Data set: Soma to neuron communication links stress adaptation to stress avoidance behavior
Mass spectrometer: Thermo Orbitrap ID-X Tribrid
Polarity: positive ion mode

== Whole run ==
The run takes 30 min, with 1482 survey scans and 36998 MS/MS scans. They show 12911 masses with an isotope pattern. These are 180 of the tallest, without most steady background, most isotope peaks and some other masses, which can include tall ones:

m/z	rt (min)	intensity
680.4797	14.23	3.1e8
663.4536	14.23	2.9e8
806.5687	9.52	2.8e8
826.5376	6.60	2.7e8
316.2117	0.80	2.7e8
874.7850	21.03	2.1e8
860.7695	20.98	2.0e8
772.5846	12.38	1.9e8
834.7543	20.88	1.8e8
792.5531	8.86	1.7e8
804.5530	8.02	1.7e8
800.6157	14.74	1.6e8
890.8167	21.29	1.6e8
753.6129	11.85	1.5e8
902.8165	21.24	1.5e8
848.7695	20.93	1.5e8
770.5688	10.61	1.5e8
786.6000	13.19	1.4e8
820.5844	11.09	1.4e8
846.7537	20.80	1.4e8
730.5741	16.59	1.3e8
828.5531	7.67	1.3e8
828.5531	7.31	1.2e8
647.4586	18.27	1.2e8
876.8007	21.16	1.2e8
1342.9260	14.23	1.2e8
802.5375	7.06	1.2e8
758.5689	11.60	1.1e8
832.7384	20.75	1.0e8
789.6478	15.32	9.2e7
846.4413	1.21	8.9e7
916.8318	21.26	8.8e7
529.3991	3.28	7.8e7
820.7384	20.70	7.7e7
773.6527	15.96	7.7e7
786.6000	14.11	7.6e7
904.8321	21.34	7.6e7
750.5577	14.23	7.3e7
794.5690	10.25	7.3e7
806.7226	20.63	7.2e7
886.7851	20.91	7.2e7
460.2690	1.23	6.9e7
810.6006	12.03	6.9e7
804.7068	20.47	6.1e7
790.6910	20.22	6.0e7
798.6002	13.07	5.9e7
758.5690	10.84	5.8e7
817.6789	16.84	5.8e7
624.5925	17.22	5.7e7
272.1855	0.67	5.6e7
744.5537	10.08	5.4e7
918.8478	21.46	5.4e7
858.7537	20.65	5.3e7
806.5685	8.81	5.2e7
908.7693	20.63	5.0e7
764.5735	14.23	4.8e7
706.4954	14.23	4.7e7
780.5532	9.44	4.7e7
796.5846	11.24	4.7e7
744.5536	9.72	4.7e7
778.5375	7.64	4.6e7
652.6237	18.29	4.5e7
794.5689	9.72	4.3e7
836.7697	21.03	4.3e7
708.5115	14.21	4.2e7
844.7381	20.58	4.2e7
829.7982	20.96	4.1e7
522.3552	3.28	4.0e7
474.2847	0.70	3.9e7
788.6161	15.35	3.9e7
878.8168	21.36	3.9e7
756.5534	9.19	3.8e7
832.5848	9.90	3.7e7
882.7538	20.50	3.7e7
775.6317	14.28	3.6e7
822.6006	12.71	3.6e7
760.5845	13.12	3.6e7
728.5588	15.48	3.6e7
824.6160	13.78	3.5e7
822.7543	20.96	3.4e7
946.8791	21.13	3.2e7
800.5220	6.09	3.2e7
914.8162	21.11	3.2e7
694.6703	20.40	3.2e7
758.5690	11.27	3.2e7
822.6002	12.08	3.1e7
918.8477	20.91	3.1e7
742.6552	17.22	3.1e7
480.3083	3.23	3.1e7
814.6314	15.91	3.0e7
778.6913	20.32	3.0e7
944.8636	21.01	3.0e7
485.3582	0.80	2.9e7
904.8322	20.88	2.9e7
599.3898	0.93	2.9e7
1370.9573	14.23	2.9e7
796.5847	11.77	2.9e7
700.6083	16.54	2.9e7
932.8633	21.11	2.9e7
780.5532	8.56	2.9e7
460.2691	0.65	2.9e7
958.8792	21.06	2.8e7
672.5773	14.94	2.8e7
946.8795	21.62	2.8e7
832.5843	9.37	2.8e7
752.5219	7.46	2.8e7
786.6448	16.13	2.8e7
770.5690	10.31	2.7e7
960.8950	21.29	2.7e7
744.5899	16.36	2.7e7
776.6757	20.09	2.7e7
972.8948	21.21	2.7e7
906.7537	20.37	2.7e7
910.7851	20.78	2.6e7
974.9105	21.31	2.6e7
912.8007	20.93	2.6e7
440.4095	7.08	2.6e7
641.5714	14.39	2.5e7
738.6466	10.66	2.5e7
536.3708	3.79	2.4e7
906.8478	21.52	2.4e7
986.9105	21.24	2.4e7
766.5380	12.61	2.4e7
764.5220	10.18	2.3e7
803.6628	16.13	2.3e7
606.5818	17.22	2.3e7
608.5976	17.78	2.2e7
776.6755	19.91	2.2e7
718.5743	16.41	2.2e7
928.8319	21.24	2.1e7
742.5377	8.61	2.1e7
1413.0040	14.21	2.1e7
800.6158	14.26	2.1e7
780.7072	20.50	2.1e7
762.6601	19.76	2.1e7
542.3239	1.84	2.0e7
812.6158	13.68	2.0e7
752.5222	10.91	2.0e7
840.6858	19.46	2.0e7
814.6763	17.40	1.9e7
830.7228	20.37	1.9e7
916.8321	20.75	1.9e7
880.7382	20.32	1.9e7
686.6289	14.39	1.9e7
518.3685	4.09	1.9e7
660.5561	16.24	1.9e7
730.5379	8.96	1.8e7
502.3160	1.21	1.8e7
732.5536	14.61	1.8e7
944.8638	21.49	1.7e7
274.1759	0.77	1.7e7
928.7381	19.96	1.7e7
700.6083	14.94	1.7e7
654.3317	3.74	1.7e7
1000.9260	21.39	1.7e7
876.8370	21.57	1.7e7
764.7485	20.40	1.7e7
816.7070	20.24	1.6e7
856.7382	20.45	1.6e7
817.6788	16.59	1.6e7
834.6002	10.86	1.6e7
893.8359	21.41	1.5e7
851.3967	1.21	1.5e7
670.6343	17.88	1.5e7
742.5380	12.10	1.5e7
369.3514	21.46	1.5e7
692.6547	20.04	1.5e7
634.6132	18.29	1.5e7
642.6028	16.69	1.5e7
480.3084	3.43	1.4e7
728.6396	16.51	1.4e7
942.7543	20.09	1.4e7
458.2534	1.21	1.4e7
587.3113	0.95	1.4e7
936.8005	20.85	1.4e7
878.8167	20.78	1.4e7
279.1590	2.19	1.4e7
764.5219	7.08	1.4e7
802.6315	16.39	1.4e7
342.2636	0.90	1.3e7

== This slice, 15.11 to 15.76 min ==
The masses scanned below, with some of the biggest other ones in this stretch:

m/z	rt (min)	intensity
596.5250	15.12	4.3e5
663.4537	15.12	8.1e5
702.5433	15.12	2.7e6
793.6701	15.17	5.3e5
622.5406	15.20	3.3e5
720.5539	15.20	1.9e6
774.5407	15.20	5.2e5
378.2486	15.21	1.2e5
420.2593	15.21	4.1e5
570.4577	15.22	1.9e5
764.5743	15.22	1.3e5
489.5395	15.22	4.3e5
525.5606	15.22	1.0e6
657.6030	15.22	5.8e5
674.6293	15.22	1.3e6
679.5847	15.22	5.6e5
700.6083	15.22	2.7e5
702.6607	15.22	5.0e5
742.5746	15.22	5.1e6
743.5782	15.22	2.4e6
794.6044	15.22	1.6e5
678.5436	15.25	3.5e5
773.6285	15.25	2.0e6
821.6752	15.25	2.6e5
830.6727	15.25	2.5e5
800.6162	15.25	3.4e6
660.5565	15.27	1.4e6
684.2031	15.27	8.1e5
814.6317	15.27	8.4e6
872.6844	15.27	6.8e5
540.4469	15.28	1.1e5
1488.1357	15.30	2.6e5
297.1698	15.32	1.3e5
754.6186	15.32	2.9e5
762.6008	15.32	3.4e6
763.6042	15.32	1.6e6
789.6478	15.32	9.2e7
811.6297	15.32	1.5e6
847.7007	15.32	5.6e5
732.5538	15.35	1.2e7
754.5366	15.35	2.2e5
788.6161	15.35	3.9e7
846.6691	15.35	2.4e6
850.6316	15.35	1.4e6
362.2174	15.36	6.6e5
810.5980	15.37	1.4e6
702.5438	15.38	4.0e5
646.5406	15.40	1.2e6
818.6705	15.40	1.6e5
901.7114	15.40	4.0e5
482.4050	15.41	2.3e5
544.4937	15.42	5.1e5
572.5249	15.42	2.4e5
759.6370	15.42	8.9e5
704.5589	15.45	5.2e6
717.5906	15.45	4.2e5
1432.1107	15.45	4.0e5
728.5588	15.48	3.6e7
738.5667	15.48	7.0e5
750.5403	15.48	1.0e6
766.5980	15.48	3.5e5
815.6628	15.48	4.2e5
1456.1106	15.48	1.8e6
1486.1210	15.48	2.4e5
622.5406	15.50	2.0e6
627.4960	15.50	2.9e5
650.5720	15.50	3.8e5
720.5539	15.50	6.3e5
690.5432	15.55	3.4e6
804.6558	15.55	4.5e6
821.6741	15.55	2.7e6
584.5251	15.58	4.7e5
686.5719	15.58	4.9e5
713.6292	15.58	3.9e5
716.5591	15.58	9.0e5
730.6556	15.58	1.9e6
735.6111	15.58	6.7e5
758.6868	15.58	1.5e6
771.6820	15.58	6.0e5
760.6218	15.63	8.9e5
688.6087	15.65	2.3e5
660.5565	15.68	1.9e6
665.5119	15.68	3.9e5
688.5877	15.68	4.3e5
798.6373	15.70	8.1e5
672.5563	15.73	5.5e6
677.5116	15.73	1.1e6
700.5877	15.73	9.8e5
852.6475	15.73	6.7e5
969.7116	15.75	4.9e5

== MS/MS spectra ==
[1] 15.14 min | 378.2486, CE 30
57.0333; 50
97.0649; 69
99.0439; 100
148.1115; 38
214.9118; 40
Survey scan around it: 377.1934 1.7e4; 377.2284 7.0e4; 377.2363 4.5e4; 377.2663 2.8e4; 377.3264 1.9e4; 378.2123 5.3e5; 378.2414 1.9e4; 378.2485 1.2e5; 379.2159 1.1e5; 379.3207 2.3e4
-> Ion formula probably C18H36NO7+. (p = 0.71) The spectrum may be mixed.
Peaks: 57.0333 C3H5O+; 97.0649 C6H9O+; 99.0439 C5H7O2+; 148.1115 C10H14N+

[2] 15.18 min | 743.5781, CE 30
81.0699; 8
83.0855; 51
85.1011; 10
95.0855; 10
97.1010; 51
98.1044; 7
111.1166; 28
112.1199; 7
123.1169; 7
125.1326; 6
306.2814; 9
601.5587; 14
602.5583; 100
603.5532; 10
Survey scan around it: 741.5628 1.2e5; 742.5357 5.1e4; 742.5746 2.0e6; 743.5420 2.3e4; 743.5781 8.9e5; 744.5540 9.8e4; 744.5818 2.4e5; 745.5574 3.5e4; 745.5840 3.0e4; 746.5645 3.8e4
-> Ion formula probably C42H81NO7P+. What was isolated is the M+1 isotope of that ion. (p = 0.74)

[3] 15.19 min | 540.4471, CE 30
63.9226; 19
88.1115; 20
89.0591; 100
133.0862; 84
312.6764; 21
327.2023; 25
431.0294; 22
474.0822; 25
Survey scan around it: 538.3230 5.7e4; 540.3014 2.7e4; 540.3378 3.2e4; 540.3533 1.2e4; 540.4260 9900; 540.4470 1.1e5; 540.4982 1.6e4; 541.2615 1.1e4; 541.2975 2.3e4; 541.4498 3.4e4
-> Ion formula probably C28H62NO8+. (p = 0.66).
Chance of each structure for C28H58O8 [M+NH4]+: CCCCCCCCCCCCCCOCCOCCOCCOCCOCCOCCOCCO, p=16%; something else, p=84%

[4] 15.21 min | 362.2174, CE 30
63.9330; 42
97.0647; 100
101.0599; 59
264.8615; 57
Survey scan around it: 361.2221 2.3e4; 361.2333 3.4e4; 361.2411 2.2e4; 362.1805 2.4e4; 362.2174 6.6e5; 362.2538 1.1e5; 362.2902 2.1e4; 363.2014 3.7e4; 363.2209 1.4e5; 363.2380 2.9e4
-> The ion is C17H32NO7+. This scan alone may not settle the call. (p = 0.93).
Chance of each structure for C17H28O7 [M+NH4]+: [6-oxo-6-(2-prop-2-enoyloxyethoxy)hexyl] 6-hydroxyhexanoate, C=CC(=O)OCCOC(=O)CCCCCOC(=O)CCCCCO, p=23%; something else, p=77%
Peaks: 97.0647 C6H9O+; 101.0599 C5H9O2+

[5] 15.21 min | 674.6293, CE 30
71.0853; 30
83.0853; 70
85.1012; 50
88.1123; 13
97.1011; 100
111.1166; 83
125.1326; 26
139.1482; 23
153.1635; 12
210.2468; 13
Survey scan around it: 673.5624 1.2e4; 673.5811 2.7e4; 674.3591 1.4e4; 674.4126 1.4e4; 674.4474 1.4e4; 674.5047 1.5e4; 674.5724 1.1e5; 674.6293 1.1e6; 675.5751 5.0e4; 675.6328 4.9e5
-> The ion is C40H84NO6+. This ion alone may not settle the call. (p = 0.91).
Peaks: 71.0853 C5H11+; 83.0853 C6H11+; 85.1012 C6H13+; 97.1011 C7H13+; 111.1166 C8H15+; 125.1326 C9H17+; 139.1482 C10H19+; 153.1635 C11H21+

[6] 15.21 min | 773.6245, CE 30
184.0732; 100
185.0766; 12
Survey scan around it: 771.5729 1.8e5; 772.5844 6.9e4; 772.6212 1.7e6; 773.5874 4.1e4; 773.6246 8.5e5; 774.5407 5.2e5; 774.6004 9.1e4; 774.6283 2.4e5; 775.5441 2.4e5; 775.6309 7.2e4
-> Likely the lipid PC O-36:2 (C44H86NO7P, [M+H]+). What was isolated is the M+1 isotope of that ion. (p = 0.90)

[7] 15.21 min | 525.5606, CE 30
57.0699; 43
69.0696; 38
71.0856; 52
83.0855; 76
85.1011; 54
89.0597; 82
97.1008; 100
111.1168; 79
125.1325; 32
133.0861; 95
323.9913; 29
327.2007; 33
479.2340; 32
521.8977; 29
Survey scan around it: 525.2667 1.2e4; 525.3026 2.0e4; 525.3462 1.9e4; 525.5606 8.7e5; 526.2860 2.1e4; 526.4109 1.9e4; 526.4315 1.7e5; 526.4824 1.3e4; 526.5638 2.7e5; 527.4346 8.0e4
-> Ion formula probably C35H73O2+. (p = 0.58).
Chance of each structure for C35H72O2 [M+H]+: OCCCCCCCCCCCCCCCCCCCCCCCCCCCCCCCCCCCO (in silico), p=9%; pentatriacontane-1,19-diol, CCCCCCCCCCCCCCCCC(O)CCCCCCCCCCCCCCCCCCO, p=7%; CCCCCCCCCCCCCCCCCC(O)CCCCCCCCCCCCCCCCCO (in silico), p=3%; something else, p=81%
Peaks: 57.0699 C4H9+; 69.0696 C5H9+; 71.0856 C5H11+; 83.0855 C6H11+; 85.1011 C6H13+; 97.1008 C7H13+; 111.1168 C8H15+; 125.1325 C9H17+

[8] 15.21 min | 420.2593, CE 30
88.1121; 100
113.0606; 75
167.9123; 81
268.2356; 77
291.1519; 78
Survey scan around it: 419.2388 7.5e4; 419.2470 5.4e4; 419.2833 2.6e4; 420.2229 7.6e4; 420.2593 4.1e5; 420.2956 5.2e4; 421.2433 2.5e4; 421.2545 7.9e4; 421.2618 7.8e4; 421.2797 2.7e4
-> Ion formula probably C20H38NO8+. This scan alone may not settle the call.

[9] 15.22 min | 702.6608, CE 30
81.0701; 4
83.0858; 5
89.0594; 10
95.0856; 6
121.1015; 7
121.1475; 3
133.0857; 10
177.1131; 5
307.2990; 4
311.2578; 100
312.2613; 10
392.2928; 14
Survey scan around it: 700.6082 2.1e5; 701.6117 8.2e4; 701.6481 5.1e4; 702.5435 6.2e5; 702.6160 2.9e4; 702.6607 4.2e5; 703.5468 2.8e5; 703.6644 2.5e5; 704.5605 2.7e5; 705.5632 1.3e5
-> Small ions: 133.0857 C6H13O3+, 95.0856 C7H11+, 89.0594 C4H9O2+, 83.0858 C6H11+. No confident formula. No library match. The spectrum may be mixed.

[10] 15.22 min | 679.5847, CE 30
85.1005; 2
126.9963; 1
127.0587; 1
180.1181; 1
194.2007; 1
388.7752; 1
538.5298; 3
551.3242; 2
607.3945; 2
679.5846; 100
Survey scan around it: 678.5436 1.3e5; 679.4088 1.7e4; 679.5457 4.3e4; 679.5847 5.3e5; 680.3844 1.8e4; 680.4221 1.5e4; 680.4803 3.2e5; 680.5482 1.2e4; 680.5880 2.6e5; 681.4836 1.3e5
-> Ion formula probably C40H80NaO6+. This ion alone may not settle the call.

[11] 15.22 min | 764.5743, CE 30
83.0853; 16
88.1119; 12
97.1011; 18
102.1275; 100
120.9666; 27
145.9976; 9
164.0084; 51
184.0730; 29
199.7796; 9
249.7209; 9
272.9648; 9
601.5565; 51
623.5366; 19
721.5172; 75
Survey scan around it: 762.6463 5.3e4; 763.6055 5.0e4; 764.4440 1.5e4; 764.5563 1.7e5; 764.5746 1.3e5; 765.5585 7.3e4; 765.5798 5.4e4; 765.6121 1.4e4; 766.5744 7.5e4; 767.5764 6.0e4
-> Small ions: 102.1275 C6H16N+, 97.1011 C7H13+, 88.1119 C5H14N+, 83.0853 C6H11+. No confident formula. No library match. The spectrum may be mixed.

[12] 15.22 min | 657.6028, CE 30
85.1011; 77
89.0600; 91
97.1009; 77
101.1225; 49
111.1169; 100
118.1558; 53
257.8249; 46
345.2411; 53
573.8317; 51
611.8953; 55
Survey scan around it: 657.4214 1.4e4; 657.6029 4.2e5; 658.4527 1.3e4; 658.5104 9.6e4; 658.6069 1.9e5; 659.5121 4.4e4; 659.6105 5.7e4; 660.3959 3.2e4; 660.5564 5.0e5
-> Appears at about the same time as scan 10, and the two masses fit one molecule, C40H80O6, as [M+Na]+ there and [M+H]+ here. So this ion is probably C40H81O6+.
Peaks: 85.1011 C6H13+; 97.1009 C7H13+; 111.1169 C8H15+

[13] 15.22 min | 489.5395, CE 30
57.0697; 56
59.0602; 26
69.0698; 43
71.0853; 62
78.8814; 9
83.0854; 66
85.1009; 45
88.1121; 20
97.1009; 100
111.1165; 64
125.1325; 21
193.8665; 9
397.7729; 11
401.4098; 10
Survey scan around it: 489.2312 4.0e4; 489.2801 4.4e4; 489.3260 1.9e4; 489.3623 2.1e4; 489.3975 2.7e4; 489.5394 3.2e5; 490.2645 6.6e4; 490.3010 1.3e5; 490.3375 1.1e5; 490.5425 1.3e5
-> Small ions: 125.1325 C9H17+, 111.1165 C8H15+, 97.1009 C7H13+, 88.1121 C5H14N+, 85.1009 C6H13+, 83.0854 C6H11+, 71.0853 C5H11+, 69.0698 C5H9+, 59.0602 C2H7N2+, 57.0697 C4H9+. No confident formula. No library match. The spectrum may be mixed.

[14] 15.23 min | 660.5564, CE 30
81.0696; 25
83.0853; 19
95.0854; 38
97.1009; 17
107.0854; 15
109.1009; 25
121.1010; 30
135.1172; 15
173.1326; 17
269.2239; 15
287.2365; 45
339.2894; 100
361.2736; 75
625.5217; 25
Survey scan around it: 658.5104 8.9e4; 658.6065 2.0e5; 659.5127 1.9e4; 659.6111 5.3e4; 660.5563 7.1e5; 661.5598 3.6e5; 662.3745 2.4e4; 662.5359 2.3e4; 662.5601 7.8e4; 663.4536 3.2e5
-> Ion formula probably C41H74NO5+.
Peaks: 81.0696 C6H9+; 83.0853 C6H11+; 95.0854 C7H11+; 97.1009 C7H13+; 107.0854 C8H11+; 109.1009 C8H13+; 121.1010 C9H13+; 135.1172 C10H15+; 173.1326 C13H17+; 287.2365 C20H31O+; 339.2894 C21H39O3+; 361.2736 C23H37O3+

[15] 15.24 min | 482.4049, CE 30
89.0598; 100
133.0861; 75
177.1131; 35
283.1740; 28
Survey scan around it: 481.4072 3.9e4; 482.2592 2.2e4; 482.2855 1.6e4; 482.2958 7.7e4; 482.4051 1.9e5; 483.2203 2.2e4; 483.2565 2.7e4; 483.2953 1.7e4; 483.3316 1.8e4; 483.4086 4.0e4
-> C25H56NO7+; most likely C25H52O7 as [M+NH4]+. No structure assigned. (p = 0.93).
Chance of each structure for C25H52O7 [M+NH4]+: CCCCCCCCCCCCCOCCOCCOCCOCCOCCOCCO, p=28%; CCCCCCCCCCCC(C)OCCOCCOCCOCCOCCOCCO (in silico), p=6%; something else, p=66%
Peaks: 283.1740 C12H27O7+ (loss of C13H29N)

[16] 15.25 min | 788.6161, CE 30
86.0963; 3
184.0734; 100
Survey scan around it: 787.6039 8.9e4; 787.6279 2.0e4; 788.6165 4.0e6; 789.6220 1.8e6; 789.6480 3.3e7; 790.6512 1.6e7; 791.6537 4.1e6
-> C44H87NO8P+; most likely C44H86NO8P as [M+H]+. No structure assigned. (p = 0.99).
Peaks: 184.0734 C5H15NO4P+

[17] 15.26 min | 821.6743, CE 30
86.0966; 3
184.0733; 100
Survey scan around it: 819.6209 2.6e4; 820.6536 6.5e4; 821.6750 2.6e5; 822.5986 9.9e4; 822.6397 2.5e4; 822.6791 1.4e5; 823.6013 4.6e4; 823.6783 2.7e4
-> The ion is C45H94N2O8P+. (p = 0.98).
Peaks: 184.0733 C5H15NO4P+

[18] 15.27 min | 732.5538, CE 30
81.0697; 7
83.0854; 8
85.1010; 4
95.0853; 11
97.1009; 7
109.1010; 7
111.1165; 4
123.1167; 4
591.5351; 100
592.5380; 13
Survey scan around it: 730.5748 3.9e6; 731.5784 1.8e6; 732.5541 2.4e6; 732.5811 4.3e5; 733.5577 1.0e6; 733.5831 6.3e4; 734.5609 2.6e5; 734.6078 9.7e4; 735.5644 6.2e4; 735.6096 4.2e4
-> [M+H]+ of PE 35:1, C40H78NO8P (rule-based lipid annotation).
Peaks: 81.0697 C6H9+; 83.0854 C6H11+; 95.0853 C7H11+; 97.1009 C7H13+; 109.1010 C8H13+; 123.1167 C9H15+; 591.5351 C38H71O4+ (loss of C2H8NO4P)

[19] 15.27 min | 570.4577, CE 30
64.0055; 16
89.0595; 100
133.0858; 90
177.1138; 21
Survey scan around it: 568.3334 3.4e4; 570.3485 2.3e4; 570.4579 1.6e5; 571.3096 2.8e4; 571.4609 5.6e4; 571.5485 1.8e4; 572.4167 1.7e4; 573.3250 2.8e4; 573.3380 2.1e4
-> The ion is C29H64NO9+. (p = 0.97). Likely class: Organooxygen compounds.
Peaks: 89.0595 C4H9O2+; 133.0858 C6H13O3+; 177.1138 C11H15NO+•

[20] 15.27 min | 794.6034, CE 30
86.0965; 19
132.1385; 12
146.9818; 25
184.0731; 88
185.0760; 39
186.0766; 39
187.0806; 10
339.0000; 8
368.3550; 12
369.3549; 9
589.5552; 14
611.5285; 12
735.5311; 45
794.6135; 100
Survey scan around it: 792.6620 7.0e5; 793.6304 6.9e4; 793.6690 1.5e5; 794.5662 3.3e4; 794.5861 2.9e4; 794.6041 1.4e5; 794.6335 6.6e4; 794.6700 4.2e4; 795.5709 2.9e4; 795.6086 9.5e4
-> The ion is C44H86NNaO7P+. This ion alone may not settle the call. (p = 0.96).
Peaks: 86.0965 C5H12N+; 132.1385 C7H18NO+; 146.9818 C2H5NaO4P+; 186.0766 C8H12NO4+; 589.5552 C39H73O3+

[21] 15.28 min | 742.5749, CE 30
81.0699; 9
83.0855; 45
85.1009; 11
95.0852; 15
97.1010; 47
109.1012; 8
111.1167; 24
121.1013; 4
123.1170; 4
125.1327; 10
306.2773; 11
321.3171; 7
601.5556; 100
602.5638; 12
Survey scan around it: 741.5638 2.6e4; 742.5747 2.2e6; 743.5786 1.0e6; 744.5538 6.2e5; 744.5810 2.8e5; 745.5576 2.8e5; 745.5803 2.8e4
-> Ion formula probably C42H81NO7P+.
Peaks: 81.0699 C6H9+; 83.0855 C6H11+; 85.1009 C6H13+; 95.0852 C7H11+; 97.1010 C7H13+; 109.1012 C8H13+; 111.1167 C8H15+; 123.1170 C9H15+; 125.1327 C9H17+; 601.5556 C40H73O3+ (loss of C2H8NO4P); 602.5638 C36H77NO3P+ (loss of C6H4O4)

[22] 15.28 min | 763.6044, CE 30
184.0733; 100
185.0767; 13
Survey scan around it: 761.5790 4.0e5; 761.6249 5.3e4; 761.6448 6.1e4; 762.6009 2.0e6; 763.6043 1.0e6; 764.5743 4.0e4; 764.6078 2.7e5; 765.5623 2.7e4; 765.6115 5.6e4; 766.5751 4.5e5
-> Likely the lipid PC 34:0 (C42H84NO8P, [M+H]+). What was isolated is the M+1 isotope of that ion. (p = 0.77)

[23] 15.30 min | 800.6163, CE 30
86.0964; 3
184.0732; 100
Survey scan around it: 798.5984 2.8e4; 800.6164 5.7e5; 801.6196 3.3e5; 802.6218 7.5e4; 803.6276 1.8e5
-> The ion is C45H87NO8P+. (p = 1.00). Likely class: Glycerophospholipids.
Peaks: 184.0732 C5H15NO4P+

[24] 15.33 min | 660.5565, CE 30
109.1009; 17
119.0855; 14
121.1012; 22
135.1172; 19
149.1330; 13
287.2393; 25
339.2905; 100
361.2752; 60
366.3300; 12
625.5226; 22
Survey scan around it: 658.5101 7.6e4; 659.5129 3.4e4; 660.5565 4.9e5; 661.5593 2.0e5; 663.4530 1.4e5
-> The ion is C41H74NO5+. (p = 1.00).
Peaks: 109.1009 C8H13+; 119.0855 C9H11+; 121.1012 C9H13+; 135.1172 C10H15+; 149.1330 C11H17+; 339.2905 C24H37N+•; 361.2752 C26H35N+•

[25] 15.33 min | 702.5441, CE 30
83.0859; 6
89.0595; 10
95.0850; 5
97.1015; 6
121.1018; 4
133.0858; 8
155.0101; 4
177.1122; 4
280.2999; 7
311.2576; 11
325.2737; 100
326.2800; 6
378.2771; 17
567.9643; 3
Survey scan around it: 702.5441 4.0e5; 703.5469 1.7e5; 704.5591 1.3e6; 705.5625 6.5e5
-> The ion is C39H77NO7P+. (p = 0.97).
Peaks: 83.0859 C6H11+; 95.0850 C7H11+; 97.1015 C7H13+; 121.1018 C9H13+; 155.0101 C3H8O5P+; 280.2999 C19H38N+; 311.2576 C19H35O3+; 325.2737 C20H37O3+; 378.2771 C19H41NO4P+

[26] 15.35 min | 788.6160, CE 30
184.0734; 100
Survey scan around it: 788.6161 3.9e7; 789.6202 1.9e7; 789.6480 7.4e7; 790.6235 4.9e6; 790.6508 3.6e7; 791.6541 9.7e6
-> C44H87NO8P+; most likely C44H86NO8P as [M+H]+. No structure assigned. (p = 0.99).
Peaks: 184.0734 C5H15NO4P+

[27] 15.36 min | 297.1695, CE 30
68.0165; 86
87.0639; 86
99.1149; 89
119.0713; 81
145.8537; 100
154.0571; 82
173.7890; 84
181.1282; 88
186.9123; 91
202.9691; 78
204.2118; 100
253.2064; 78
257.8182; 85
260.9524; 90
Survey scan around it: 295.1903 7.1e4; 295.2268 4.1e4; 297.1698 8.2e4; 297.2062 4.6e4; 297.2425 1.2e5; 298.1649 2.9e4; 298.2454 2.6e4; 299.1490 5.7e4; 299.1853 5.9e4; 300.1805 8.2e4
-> The ion is C16H25O5+. This ion alone may not settle the call. Much of the strong signal is not assigned to this ion. The spectrum may be mixed.

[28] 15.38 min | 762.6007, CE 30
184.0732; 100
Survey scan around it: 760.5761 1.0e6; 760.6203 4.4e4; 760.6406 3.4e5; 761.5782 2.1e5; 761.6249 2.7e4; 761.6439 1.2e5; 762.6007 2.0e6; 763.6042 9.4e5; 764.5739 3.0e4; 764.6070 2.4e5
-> C42H85NO8P+; most likely C42H84NO8P as [M+H]+. No structure assigned. (p = 1.00).
Peaks: 184.0732 C5H15NO4P+

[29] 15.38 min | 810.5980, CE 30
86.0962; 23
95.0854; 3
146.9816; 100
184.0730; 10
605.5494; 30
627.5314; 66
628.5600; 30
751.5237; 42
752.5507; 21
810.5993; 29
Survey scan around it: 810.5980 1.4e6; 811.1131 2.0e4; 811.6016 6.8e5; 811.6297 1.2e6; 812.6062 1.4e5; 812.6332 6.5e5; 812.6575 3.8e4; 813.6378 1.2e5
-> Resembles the [M+Na]+ spectrum of PC 34:1 (m/z 782.5670); the precursor differs by +C2H4. That gives C44H86NO8P ([M+Na]+). Suggests C2H4 more (chain two carbons longer, or two methyls). Treat the relationship as a lead only.
Peaks: 86.0962 C5H12N+; 146.9816 C2H5NaO4P+; 605.5494 C39H73O4+; 627.5314 C39H72NaO4+ (loss of C5H14NO4P); 751.5237 C41H77NaO8P+ (loss of C3H9N); 810.5993 C44H86NNaO8P+ precursor

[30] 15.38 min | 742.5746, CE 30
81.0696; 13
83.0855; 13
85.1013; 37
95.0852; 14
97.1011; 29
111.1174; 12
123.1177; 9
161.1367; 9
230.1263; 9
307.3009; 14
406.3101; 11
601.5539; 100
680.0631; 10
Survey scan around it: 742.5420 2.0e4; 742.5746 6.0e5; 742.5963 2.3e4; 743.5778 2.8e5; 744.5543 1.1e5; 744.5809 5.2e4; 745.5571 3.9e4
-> C42H81NO7P+; most likely C42H80NO7P as [M+H]+. No structure assigned. (p = 0.96).
Peaks: 81.0696 C6H9+; 83.0855 C6H11+; 85.1013 C6H13+; 95.0852 C7H11+; 97.1011 C7H13+; 111.1174 C8H15+; 406.3101 C28H40NO+; 601.5539 C40H73O3+ (loss of C2H8NO4P)

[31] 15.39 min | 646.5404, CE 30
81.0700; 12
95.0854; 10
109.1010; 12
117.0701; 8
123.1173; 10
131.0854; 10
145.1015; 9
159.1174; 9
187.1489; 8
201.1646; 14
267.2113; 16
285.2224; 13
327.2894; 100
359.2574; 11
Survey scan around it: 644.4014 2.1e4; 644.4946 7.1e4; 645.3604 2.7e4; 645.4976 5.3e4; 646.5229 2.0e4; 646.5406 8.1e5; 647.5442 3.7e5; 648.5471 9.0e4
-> C40H72NO5+; most likely C40H68O5 as [M+NH4]+. No structure assigned. (p = 0.97). Likely class: Glycerolipids.
Peaks: 81.0700 C6H9+; 95.0854 C7H11+; 109.1010 C8H13+; 117.0701 C9H9+; 123.1173 C9H15+; 131.0854 C10H11+; 145.1015 C11H13+; 159.1174 C12H15+; 327.2894 C20H39O3+; 359.2574 C23H35O3+

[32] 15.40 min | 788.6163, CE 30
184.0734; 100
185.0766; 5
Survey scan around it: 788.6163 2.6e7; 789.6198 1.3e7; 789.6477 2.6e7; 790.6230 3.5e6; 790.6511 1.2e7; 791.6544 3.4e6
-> Level 3: PC 36:1 | C44H86NO8P | [M+H]+.
Peaks: 184.0734 C5H15NO4P+

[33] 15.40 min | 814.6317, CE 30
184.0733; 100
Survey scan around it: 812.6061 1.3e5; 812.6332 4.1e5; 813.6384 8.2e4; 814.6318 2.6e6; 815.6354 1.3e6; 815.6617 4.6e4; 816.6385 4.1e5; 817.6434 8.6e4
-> C46H89NO8P+; most likely C46H88NO8P as [M+H]+. No structure assigned. (p = 0.95).
Peaks: 184.0733 C5H15NO4P+

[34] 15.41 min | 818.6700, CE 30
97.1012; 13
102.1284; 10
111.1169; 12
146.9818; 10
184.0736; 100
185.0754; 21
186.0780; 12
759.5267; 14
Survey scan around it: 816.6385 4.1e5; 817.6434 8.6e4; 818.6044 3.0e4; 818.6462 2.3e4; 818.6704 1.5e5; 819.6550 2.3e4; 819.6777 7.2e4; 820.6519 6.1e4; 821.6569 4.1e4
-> Small ions: 111.1169 C8H15+, 97.1012 C7H13+. No confident formula. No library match.

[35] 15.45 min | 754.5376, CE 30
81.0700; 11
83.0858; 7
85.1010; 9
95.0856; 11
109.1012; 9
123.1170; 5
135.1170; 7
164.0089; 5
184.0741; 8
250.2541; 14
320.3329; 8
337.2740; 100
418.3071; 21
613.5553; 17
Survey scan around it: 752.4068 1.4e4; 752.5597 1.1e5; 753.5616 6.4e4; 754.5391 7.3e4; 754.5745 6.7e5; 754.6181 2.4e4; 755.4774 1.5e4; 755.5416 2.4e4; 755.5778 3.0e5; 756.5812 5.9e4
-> Likely the lipid PE 35:1 (C40H78NO8P, [M+Na]+). This ion alone may not settle the call. (p = 0.79) The spectrum may be mixed.
Peaks: 81.0700 C6H9+; 83.0858 C6H11+; 85.1010 C6H13+; 95.0856 C7H11+; 109.1012 C8H13+; 123.1170 C9H15+; 135.1170 C10H15+; 164.0089 C2H8NNaO4P+; 337.2740 C21H37O3+; 418.3071 C22H45NO4P+

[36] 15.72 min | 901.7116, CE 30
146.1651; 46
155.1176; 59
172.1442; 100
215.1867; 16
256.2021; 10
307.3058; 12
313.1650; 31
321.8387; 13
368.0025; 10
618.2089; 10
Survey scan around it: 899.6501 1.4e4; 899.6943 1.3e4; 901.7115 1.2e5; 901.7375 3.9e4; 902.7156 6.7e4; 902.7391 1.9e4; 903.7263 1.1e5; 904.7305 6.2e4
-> Small ions: 172.1442 C8H18N3O+, 155.1176 C8H15N2O+, 146.1651 C7H20N3+. No confident formula. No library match.

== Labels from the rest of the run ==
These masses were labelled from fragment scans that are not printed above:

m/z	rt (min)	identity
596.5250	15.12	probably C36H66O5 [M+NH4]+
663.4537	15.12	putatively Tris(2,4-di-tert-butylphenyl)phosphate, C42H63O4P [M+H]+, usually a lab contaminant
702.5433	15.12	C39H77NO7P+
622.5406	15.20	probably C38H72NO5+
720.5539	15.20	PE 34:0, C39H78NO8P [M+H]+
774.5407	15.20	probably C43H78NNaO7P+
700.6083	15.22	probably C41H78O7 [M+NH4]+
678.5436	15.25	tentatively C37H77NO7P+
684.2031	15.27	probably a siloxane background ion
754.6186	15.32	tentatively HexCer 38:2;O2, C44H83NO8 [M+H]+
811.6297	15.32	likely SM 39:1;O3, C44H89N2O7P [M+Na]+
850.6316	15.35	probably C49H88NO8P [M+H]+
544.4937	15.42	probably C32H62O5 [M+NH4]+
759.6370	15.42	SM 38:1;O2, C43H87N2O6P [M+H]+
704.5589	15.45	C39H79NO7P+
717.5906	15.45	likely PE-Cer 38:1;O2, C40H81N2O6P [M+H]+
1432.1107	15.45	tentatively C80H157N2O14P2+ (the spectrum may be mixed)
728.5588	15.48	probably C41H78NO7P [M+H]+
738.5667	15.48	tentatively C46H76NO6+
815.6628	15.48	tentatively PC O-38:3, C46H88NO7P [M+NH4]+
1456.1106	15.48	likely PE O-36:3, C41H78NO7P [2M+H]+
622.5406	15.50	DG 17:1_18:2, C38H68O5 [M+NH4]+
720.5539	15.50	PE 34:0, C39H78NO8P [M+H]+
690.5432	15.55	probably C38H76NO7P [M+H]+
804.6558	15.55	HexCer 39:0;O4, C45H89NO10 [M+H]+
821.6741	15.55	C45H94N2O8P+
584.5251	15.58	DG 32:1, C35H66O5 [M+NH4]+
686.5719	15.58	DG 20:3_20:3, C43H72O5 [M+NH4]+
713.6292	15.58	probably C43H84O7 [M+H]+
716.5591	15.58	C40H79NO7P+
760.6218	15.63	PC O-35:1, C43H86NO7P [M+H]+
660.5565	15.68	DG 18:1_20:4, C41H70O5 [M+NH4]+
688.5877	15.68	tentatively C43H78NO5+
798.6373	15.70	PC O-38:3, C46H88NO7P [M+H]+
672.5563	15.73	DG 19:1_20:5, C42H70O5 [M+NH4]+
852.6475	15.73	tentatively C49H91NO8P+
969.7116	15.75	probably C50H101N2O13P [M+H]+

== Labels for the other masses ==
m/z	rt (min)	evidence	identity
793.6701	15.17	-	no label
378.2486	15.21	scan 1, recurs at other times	tentatively C18H36NO7+ (the spectrum may be mixed) (perhaps background, or a peak's tail)
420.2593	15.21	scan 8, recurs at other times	tentatively C20H38NO8+ (perhaps background, or a peak's tail)
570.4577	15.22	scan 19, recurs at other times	C29H64NO9+ (perhaps background, or a peak's tail)
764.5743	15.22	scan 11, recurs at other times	no label (perhaps background, or a peak's tail)
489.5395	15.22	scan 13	no label
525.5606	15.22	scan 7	tentatively C35H73O2+
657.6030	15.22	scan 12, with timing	probably [M+H]+ of the molecule that gives 679.5847 (tentatively C40H80O6)
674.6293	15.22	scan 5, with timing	probably [M+NH4]+ of the molecule that gives 679.5847 (tentatively C40H80O6)
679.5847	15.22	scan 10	tentatively C40H80NaO6+, which with 657.6030 and 674.6293 fits [M+Na]+ of C40H80O6
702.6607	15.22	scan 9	no label
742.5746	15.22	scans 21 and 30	probably C42H80NO7P [M+H]+
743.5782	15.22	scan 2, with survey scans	probably an isotope peak of 742.5746
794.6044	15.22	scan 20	probably C44H86NNaO7P+
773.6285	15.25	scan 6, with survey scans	probably an isotope peak of 772.6249
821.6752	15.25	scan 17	C45H94N2O8P+
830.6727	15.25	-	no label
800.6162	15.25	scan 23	C45H87NO8P+
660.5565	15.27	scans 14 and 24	tentatively C41H74NO5+
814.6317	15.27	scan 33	probably C46H88NO8P [M+H]+
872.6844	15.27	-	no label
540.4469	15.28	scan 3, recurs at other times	tentatively C28H62NO8+ (perhaps background, or a peak's tail)
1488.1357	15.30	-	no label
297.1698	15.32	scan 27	probably C16H25O5+ (the spectrum may be mixed)
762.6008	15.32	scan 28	probably C42H84NO8P [M+H]+
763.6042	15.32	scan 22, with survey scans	probably an isotope peak of 762.6008
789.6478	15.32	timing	probably [M+H]+ of the molecule that gives 811.6297 (likely SM 39:1;O3)
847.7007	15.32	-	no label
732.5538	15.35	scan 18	PE 35:1, C40H78NO8P [M+H]+
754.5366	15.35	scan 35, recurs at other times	likely PE 35:1, C40H78NO8P [M+Na]+ (the spectrum may be mixed) (perhaps background, or a peak's tail)
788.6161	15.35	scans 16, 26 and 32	PC 36:1, C44H86NO8P [M+H]+
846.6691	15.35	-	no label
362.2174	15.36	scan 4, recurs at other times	probably C17H32NO7+ (perhaps background, or a peak's tail)
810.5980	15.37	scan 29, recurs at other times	probably C44H86NO8P [M+Na]+ (perhaps background, or a peak's tail)
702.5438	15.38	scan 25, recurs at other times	C39H77NO7P+ (perhaps background, or a peak's tail)
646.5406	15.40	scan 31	probably C40H68O5 [M+NH4]+
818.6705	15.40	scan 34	no label
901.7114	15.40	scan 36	no label
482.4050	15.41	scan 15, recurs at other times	probably C25H52O7 [M+NH4]+ (perhaps background, or a peak's tail)
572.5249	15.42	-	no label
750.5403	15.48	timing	probably [M+Na]+ of the molecule that gives 728.5588 (C41H78NO7P)
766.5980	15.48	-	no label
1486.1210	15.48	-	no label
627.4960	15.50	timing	probably [M+Na]+ of the molecule that gives 622.5406 (DG 17:1_18:2)
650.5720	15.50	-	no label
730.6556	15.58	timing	probably [M+NH4]+ of the molecule that gives 713.6292 (C43H84O7)
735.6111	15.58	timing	probably [M+Na]+ of the molecule that gives 713.6292 (C43H84O7)
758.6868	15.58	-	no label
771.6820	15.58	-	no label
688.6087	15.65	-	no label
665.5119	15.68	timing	probably [M+Na]+ of the molecule that gives 660.5565 (DG 18:1_20:4)
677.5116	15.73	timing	probably [M+Na]+ of the molecule that gives 672.5563 (DG 19:1_20:5)
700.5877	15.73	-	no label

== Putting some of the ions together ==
- At 15.22 min, 3 masses probably come from one molecule, C40H80O6: 679.5847 [M+Na]+, 657.6030 [M+H]+ and 674.6293 [M+NH4]+.
- At 15.32 min, 2 masses probably come from one molecule, likely SM 39:1;O3 (C44H89N2O7P): 811.6297 [M+Na]+ and 789.6478 [M+H]+.
- At 15.48 min, 2 masses probably come from one molecule, C41H78NO7P: 728.5588 [M+H]+ and 750.5403 [M+Na]+.
- At 15.50 min, 2 masses probably come from one molecule, DG 17:1_18:2 (C38H68O5): 622.5406 [M+NH4]+ and 627.4960 [M+Na]+.
- At 15.58 min, 3 masses probably come from one molecule, C43H84O7: 713.6292 [M+H]+, 735.6111 [M+Na]+ and 730.6556 [M+NH4]+.
- At 15.68 min, 2 masses probably come from one molecule, DG 18:1_20:4 (C41H70O5): 660.5565 [M+NH4]+ and 665.5119 [M+Na]+.
- At 15.73 min, 2 masses probably come from one molecule, DG 19:1_20:5 (C42H70O5): 672.5563 [M+NH4]+ and 677.5116 [M+Na]+.